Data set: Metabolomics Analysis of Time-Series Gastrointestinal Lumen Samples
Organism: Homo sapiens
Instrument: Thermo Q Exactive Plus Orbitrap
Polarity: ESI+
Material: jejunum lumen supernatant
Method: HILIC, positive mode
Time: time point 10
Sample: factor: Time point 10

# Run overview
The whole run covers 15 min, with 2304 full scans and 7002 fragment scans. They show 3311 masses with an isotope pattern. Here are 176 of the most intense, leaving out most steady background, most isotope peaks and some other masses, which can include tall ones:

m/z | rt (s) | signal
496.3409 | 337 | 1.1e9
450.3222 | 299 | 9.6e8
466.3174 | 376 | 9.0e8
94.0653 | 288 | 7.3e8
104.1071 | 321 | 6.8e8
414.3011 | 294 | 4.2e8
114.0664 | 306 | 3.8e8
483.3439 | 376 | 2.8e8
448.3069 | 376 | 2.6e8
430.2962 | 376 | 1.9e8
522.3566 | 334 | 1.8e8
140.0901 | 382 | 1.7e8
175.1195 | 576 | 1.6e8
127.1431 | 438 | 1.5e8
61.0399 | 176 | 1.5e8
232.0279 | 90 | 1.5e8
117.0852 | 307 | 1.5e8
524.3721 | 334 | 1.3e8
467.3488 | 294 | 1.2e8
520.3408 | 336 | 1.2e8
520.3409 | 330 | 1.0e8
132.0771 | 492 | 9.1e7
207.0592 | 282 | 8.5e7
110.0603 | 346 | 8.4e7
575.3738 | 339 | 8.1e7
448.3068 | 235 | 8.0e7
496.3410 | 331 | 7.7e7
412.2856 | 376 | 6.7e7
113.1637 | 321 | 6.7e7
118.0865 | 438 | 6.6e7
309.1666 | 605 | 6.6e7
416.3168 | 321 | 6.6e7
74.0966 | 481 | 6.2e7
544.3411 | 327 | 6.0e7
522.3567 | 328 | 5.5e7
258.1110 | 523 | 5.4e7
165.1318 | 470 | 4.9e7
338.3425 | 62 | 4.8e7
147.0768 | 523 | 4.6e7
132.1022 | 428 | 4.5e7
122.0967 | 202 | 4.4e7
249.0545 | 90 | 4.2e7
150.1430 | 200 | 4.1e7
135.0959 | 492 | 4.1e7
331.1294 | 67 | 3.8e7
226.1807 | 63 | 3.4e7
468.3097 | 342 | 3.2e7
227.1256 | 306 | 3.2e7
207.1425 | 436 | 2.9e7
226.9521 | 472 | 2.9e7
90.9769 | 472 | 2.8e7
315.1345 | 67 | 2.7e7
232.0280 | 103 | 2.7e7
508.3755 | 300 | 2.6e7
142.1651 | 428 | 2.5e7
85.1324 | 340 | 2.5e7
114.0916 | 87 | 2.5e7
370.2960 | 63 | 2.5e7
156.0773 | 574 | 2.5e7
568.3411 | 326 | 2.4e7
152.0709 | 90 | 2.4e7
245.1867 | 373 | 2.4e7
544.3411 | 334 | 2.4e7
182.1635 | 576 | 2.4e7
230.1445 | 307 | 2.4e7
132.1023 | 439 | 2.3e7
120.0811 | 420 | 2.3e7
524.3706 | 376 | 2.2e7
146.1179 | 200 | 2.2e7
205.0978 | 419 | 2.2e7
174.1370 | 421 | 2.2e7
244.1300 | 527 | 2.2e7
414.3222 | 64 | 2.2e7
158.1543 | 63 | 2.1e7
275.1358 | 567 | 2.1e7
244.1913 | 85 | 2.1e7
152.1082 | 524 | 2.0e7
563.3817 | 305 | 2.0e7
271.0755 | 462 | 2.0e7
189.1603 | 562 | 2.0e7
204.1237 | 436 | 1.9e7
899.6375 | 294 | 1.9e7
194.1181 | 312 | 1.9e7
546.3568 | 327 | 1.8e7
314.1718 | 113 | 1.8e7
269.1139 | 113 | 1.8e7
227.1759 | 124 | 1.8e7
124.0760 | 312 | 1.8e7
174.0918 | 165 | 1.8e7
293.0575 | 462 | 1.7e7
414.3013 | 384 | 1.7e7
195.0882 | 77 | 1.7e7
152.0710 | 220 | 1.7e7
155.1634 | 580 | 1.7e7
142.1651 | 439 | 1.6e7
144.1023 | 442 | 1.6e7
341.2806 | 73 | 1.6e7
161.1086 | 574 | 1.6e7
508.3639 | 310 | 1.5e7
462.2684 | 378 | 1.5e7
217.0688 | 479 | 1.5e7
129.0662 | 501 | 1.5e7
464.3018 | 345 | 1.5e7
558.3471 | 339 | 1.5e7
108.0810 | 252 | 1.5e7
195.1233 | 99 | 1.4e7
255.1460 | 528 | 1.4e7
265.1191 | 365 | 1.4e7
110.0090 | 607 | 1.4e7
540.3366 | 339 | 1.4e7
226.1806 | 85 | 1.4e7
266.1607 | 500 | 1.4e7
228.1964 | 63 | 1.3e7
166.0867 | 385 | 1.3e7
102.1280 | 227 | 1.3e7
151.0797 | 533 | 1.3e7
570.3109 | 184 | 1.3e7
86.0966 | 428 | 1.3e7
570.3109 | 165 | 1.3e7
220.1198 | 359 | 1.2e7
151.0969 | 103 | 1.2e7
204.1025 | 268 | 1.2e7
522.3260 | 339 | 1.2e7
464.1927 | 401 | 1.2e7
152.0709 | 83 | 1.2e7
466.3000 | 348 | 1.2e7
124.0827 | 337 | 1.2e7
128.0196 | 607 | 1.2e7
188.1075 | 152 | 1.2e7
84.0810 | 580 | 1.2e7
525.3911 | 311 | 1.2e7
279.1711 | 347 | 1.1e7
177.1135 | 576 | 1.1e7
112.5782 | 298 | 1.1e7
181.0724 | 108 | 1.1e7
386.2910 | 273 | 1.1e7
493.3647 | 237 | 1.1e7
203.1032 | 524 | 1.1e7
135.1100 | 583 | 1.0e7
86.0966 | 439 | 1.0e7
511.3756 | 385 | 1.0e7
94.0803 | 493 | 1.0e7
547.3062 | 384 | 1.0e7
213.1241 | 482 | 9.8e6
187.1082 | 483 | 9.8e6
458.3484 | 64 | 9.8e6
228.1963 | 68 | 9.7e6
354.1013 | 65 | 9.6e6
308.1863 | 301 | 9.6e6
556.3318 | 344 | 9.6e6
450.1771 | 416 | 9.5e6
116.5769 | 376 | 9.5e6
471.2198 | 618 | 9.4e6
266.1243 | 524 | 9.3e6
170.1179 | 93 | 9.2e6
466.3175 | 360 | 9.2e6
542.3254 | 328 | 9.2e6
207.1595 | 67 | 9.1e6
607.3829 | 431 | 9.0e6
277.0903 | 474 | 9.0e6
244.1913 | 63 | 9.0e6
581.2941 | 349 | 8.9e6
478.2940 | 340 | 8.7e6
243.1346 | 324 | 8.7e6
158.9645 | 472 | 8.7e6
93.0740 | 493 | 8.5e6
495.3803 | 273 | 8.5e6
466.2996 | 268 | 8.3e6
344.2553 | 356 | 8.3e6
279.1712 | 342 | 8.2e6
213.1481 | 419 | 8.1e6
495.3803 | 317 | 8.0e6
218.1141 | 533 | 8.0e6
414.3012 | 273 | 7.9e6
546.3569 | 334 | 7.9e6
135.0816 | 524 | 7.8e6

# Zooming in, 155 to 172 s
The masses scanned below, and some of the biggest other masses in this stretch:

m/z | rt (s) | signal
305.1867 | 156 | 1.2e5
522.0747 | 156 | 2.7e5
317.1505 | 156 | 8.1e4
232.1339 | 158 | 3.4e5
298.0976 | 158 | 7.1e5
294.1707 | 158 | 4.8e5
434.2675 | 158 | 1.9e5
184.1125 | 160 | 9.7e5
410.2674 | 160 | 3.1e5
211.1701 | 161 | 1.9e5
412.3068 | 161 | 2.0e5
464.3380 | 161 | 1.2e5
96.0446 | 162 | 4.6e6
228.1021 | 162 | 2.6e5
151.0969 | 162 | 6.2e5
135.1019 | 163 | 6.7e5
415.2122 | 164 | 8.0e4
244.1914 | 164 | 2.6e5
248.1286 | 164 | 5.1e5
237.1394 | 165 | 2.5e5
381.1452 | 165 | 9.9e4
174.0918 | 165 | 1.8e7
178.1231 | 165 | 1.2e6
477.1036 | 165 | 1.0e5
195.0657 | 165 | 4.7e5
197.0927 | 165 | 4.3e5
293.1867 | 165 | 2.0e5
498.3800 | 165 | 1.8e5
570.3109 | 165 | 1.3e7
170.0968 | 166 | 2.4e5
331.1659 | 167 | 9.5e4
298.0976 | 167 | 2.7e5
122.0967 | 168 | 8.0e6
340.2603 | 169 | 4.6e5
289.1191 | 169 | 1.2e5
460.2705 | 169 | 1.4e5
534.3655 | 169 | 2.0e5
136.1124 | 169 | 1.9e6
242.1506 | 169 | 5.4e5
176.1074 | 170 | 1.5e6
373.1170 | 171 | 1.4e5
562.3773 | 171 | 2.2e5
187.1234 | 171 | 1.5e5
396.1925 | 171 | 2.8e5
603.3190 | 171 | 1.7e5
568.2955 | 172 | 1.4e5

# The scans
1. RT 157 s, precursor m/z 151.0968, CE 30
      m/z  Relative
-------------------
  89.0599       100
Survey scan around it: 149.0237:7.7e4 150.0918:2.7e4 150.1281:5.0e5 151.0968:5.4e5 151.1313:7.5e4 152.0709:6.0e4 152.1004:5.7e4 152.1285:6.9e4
[M+H]+ of C6H14O4, probably Triethylene glycol, OCCOCCOCCO. Estimated probability 0.77. Class: Organooxygen compounds.
Structure candidates for C6H14O4 [M+H]+, most likely first: Triethylene glycol, OCCOCCOCCO, p=0.77 | other, p=0.23
Annotated peaks: 89.0599: C4H9O2+ loss of C2H6O2

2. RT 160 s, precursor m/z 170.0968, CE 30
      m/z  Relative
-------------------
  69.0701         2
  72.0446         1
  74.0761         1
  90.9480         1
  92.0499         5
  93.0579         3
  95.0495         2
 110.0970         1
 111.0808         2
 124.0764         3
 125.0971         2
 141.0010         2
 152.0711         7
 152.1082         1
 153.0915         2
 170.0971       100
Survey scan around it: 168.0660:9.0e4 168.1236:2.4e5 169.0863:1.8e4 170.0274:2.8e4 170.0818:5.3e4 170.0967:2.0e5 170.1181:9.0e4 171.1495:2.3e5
The ion is C12H12N+.

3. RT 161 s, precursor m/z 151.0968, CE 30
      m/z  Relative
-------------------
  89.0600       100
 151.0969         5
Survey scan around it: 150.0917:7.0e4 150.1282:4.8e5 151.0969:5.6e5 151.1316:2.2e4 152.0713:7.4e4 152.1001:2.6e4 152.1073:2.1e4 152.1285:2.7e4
[M+H]+ of C6H14O4, probably Triethylene glycol, OCCOCCOCCO. Estimated probability 0.81. Class: Organooxygen compounds.
Structure candidates for C6H14O4 [M+H]+, most likely first: Triethylene glycol, OCCOCCOCCO, p=0.81 | other, p=0.19
Annotated peaks: 151.0969: precursor | 89.0600: C4H9O2+ loss of C2H6O2

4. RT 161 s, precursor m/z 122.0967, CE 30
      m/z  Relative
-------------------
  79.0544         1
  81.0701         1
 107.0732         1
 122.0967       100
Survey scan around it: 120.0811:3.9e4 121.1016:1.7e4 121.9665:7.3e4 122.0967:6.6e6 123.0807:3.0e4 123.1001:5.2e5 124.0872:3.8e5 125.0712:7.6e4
The ion is C8H12N+. Estimated probability 1.00.
Annotated peaks: 122.0967: precursor | 107.0732: C7H9N+• | 81.0701: C6H9+ loss of C2H3N | 79.0544: C6H7+ loss of C2H5N

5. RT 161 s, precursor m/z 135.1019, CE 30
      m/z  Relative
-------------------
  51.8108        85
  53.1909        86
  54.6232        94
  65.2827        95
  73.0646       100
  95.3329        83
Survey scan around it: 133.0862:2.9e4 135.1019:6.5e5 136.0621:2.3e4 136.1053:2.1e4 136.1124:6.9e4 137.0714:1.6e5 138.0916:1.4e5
The ion is C6H15O3+. A better scan would help confirm this. Some main peaks are unassigned, so the spectrum may be mixed.

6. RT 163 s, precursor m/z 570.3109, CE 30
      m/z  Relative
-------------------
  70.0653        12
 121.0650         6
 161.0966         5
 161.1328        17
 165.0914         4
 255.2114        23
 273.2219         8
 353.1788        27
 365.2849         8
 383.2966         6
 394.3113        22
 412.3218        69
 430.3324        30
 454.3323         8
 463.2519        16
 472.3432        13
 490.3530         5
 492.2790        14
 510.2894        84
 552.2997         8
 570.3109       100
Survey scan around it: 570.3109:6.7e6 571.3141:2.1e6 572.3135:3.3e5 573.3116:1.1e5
Likely formula C29H47NO8S ([M+H]+, ion C29H48NO8S+). Estimated probability 0.96. Class: Steroids and steroid derivatives.
Annotated peaks: 570.3109: precursor | 552.2997: C29H46NO7S+ loss of H2O | 510.2894: C27H44NO6S+ loss of C2H4O2 | 492.2790: C27H42NO5S+ loss of C2H6O3 | 490.3530: C29H48NO5+ loss of SO3 | 472.3432: C29H46NO4+ loss of H2O4S | 463.2519: C26H39O5S+ | 430.3324: C27H44NO3+ | 412.3218: C27H42NO2+ | 394.3113: C27H40NO+ | 383.2966: C26H39O2+ | 365.2849: C26H37O+ | 353.1788: C19H29O4S+ | 273.2219: C19H29O+ | 255.2114: C19H27+ | 165.0914: C10H13O2+ | 161.1328: C12H17+ | 161.0966: C11H13O+ | 121.0650: C8H9O+ | 70.0653: C4H8N+

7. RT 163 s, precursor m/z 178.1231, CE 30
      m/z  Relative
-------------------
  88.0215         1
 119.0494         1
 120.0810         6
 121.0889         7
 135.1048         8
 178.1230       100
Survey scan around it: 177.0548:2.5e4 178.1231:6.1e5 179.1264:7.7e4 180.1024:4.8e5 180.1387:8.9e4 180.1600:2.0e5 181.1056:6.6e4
The ion is C11H16NO+. Estimated probability 1.00.
Structure candidates, most likely first: dimethyl-(2-oxopropyl)-phenylazanium, CC(=O)C[N+](C)(C)c1ccccc1 as [M]+, p=0.36 | (4-acetylphenyl)-trimethylazanium, CC(=O)c1ccc([N+](C)(C)C)cc1 as [M]+, p=0.15 | (3-acetylphenyl)-trimethylazanium, CC(=O)c1cccc([N+](C)(C)C)c1 as [M]+, p=0.05 | CC(=O)c1c(C)c(C)n2c1CCC2 as [M+H]+, p=0.03 | other, p=0.41
Annotated peaks: 178.1230: precursor | 135.1048: C9H13N+• | 121.0889: C8H11N+• | 120.0810: C8H10N+ loss of C3H6O | 119.0494: C8H7O+ loss of C3H9N

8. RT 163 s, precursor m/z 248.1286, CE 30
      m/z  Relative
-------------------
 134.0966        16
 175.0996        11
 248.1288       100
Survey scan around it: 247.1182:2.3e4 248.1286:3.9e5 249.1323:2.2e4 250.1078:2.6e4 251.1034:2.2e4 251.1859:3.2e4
Likely formula C14H17NO3 ([M+H]+, ion C14H18NO3+). A better scan would help confirm this. Estimated probability 0.80.
Annotated peaks: 248.1288: precursor | 175.0996: C11H13NO+• | 134.0966: C9H12N+

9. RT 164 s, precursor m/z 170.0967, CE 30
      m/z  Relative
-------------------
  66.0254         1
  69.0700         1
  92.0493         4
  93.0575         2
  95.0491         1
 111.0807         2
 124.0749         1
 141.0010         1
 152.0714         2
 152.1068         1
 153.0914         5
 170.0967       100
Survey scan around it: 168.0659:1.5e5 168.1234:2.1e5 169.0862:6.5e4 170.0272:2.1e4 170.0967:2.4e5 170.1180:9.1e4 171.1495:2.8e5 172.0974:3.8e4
The ion is C12H12N+.

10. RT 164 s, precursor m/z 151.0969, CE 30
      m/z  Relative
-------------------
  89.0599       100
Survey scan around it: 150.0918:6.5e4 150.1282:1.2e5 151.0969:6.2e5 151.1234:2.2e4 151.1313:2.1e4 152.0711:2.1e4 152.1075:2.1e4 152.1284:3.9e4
Tentatively Triethylene glycol, OCCOCCOCCO or a related isomer (C6H14O4, [M+H]+). Estimated probability 0.51. Class: Organooxygen compounds.
Structure candidates for C6H14O4 [M+H]+, most likely first: Triethylene glycol, OCCOCCOCCO, p=0.46 | other, p=0.54
Annotated peaks: 89.0599: C4H9O2+ loss of C2H6O2

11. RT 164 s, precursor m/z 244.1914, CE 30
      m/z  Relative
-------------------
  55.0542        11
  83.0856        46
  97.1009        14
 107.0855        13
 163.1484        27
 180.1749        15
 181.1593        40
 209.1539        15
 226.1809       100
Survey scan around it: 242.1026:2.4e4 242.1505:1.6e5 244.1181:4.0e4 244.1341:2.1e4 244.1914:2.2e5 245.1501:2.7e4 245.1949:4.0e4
The ion is C13H26NO3+. Estimated probability 1.00. Class: Fatty Acyls.
Annotated peaks: 226.1809: C13H24NO2+ loss of H2O | 209.1539: C13H21O2+ loss of H2O + NH3 | 181.1593: C12H21O+ loss of CH5NO2 | 180.1749: C12H22N+ loss of CH2O2 + H2O | 163.1484: C12H19+ | 107.0855: C8H11+ | 97.1009: C7H13+ | 83.0856: C6H11+ | 55.0542: C4H7+

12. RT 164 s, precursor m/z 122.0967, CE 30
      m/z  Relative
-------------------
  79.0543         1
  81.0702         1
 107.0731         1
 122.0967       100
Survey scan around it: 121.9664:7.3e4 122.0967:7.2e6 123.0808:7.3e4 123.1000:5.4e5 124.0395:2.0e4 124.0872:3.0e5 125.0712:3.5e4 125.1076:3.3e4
The ion is C8H12N+. Estimated probability 1.00.
Annotated peaks: 122.0967: precursor | 107.0731: C7H9N+• | 81.0702: C6H9+ loss of C2H3N | 79.0543: C6H7+ loss of C2H5N

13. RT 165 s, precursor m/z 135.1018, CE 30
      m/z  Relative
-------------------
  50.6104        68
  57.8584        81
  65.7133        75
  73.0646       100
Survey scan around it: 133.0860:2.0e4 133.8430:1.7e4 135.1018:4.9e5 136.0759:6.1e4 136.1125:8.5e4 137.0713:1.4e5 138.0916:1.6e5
The ion is C6H15O3+. A better scan would help confirm this. Some main peaks are unassigned, so the spectrum may be mixed.

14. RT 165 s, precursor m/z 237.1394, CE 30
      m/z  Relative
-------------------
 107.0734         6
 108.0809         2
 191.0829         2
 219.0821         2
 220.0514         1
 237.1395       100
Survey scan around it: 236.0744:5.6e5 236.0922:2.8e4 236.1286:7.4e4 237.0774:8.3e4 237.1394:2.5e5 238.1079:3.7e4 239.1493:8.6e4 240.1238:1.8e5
The ion is C16H17N2+. Estimated probability 0.98.
Annotated peaks: 237.1395: precursor | 108.0809: C7H10N+ | 107.0734: C7H9N+•

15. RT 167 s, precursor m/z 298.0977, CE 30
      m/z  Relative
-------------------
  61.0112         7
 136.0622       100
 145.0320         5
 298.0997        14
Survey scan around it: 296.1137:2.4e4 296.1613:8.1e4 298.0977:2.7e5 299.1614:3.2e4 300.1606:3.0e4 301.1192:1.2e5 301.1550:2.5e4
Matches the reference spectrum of 5'-methylthioadenosine. Formula C11H15N5O3S, ion [M+H]+, structure CSCC1OC(n2cnc3c(N)ncnc32)C(O)C1O. A positional isomer or stereoisomer could give the same spectrum. Class: Nucleosides, nucleotides, and analogues > 5-deoxyribonucleosides.
Annotated peaks: 298.0997: precursor | 145.0320: C6H9O2S+ | 136.0622: C5H6N5+ protonated adenine | 61.0112: C2H5S+

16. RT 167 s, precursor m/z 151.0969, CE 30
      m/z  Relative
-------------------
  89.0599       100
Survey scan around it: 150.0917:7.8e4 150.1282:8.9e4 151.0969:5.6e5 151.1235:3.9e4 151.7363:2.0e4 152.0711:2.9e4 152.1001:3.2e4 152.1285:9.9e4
Tentatively Triethylene glycol, OCCOCCOCCO or a related isomer (C6H14O4, [M+H]+). Estimated probability 0.51. Class: Organooxygen compounds.
Structure candidates for C6H14O4 [M+H]+, most likely first: Triethylene glycol, OCCOCCOCCO, p=0.46 | other, p=0.54
Annotated peaks: 89.0599: C4H9O2+ loss of C2H6O2

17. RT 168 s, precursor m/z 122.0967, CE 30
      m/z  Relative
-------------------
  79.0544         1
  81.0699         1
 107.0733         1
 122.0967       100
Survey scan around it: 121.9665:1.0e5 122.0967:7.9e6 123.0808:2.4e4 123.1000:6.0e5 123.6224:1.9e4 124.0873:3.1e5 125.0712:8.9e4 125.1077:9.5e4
The ion is C8H12N+. Estimated probability 1.00.
Annotated peaks: 122.0967: precursor | 107.0733: C7H9N+• | 81.0699: C6H9+ loss of C2H3N | 79.0544: C6H7+ loss of C2H5N

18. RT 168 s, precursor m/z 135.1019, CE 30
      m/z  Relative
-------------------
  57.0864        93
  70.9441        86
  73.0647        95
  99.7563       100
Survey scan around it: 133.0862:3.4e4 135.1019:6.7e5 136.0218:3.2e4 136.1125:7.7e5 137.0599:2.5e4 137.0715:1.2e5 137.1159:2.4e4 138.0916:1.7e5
Likely formula C6H14O3 ([M+H]+, ion C6H15O3+). Some main peaks are unassigned, so the spectrum may be mixed.

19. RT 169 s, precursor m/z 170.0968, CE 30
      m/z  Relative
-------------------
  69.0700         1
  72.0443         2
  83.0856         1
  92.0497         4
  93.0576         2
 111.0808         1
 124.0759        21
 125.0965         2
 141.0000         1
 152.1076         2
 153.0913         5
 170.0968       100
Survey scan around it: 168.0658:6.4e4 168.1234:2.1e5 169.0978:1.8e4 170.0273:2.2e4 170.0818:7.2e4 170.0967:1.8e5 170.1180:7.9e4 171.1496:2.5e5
The ion is C12H12N+.

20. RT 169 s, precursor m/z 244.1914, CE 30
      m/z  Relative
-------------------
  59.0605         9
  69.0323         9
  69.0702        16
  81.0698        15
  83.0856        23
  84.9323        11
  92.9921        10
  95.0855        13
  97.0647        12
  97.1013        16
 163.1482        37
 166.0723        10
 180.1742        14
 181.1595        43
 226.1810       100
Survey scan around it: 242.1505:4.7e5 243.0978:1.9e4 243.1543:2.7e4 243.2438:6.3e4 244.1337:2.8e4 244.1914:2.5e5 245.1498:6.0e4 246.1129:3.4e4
Likely formula C13H25NO3 ([M+H]+, ion C13H26NO3+). Estimated probability 0.94. Class: Fatty Acyls.
Structure candidates for C13H25NO3 [M+H]+, most likely first: 12-formamidododecanoic acid, O=CNCCCCCCCCCCCC(=O)O, p=0.16 | N-Undecanoylglycine, CCCCCCCCCCC(=O)NCC(=O)O, p=0.09 | 13-amino-13-oxotridecanoic acid, NC(=O)CCCCCCCCCCCC(=O)O (in silico), p=0.03 | other, p=0.72
Annotated peaks: 226.1810: C13H24NO2+ loss of H2O | 181.1595: C12H21O+ loss of CH5NO2 | 180.1742: C12H22N+ loss of CH2O2 + H2O | 163.1482: C12H19+ | 97.1013: C7H13+ | 97.0647: C6H9O+ | 95.0855: C7H11+ | 83.0856: C6H11+ | 81.0698: C6H9+ | 69.0702: C5H9+

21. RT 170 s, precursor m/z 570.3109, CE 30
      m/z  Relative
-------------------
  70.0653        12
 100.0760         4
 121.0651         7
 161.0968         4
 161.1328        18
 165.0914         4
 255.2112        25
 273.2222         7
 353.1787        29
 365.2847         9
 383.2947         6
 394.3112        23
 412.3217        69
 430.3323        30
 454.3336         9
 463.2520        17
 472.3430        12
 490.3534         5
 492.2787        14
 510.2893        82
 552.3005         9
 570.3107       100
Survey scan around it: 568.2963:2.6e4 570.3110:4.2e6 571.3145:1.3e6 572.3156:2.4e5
Likely formula C29H47NO8S ([M+H]+, ion C29H48NO8S+). Estimated probability 0.96. Class: Steroids and steroid derivatives.
Annotated peaks: 570.3107: precursor | 552.3005: C29H46NO7S+ loss of H2O | 510.2893: C27H44NO6S+ loss of C2H4O2 | 492.2787: C27H42NO5S+ loss of C2H6O3 | 490.3534: C29H48NO5+ loss of SO3 | 472.3430: C29H46NO4+ loss of H2O4S | 463.2520: C26H39O5S+ | 430.3323: C27H44NO3+ | 412.3217: C27H42NO2+ | 394.3112: C27H40NO+ | 383.2947: C26H39O2+ | 365.2847: C26H37O+ | 353.1787: C19H29O4S+ | 273.2222: C19H29O+ | 255.2112: C19H27+ | 165.0914: C10H13O2+ | 161.1328: C12H17+ | 161.0968: C11H13O+ | 121.0651: C8H9O+ | 100.0760: C5H10NO+ | 70.0653: C4H8N+

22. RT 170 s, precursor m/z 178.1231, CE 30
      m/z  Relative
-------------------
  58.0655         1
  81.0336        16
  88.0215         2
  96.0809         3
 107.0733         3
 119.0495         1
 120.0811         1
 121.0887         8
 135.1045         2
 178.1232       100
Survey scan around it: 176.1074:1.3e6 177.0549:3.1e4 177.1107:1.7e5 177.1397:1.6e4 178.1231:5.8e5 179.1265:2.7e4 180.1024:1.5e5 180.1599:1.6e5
The ion is C11H16NO+. Estimated probability 0.97.
Annotated peaks: 178.1232: precursor | 135.1045: C9H13N+• | 121.0887: C8H11N+• | 120.0811: C8H10N+ loss of C3H6O | 119.0495: C8H7O+ loss of C3H9N | 107.0733: C7H9N+• | 96.0809: C6H10N+ loss of C5H6O | 81.0336: C5H5O+ loss of C6H11N | 58.0655: C3H8N+

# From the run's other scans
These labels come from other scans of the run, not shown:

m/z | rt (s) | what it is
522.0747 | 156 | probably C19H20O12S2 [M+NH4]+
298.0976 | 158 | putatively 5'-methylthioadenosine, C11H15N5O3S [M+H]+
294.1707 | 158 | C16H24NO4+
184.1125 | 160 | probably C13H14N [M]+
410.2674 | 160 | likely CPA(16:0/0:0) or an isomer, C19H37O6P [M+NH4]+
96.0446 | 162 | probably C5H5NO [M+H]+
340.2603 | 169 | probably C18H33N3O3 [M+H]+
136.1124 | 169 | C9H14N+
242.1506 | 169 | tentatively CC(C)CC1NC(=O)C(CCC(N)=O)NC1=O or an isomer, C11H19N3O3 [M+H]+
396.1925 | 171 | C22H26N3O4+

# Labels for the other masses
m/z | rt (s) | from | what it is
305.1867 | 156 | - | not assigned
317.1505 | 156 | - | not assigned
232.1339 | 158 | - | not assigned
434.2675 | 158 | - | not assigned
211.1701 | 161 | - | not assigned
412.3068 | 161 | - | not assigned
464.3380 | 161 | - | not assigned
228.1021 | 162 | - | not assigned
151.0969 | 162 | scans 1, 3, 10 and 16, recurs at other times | likely Triethylene glycol, C6H14O4 [M+H]+, usually a lab contaminant (perhaps background, or a peak's tail)
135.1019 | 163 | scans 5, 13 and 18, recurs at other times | probably C6H14O3 [M+H]+ (the spectrum may be mixed) (perhaps background, or a peak's tail)
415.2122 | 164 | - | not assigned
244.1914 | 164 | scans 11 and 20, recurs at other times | probably C13H25NO3 [M+H]+ (perhaps background, or a peak's tail)
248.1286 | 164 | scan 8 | probably C14H17NO3 [M+H]+
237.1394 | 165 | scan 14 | C16H17N2+
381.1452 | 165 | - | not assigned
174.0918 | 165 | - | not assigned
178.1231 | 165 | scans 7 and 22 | C11H16NO+
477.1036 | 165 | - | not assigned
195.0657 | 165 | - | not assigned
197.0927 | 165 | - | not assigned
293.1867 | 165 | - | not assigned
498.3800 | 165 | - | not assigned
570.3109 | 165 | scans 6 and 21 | probably C29H47NO8S [M+H]+
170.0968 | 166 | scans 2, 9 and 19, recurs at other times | probably C12H12N+ (perhaps background, or a peak's tail)
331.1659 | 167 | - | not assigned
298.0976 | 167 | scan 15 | putatively 5'-methylthioadenosine, C11H15N5O3S [M+H]+
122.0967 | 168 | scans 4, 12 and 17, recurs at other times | C8H12N+ (perhaps background, or a peak's tail)
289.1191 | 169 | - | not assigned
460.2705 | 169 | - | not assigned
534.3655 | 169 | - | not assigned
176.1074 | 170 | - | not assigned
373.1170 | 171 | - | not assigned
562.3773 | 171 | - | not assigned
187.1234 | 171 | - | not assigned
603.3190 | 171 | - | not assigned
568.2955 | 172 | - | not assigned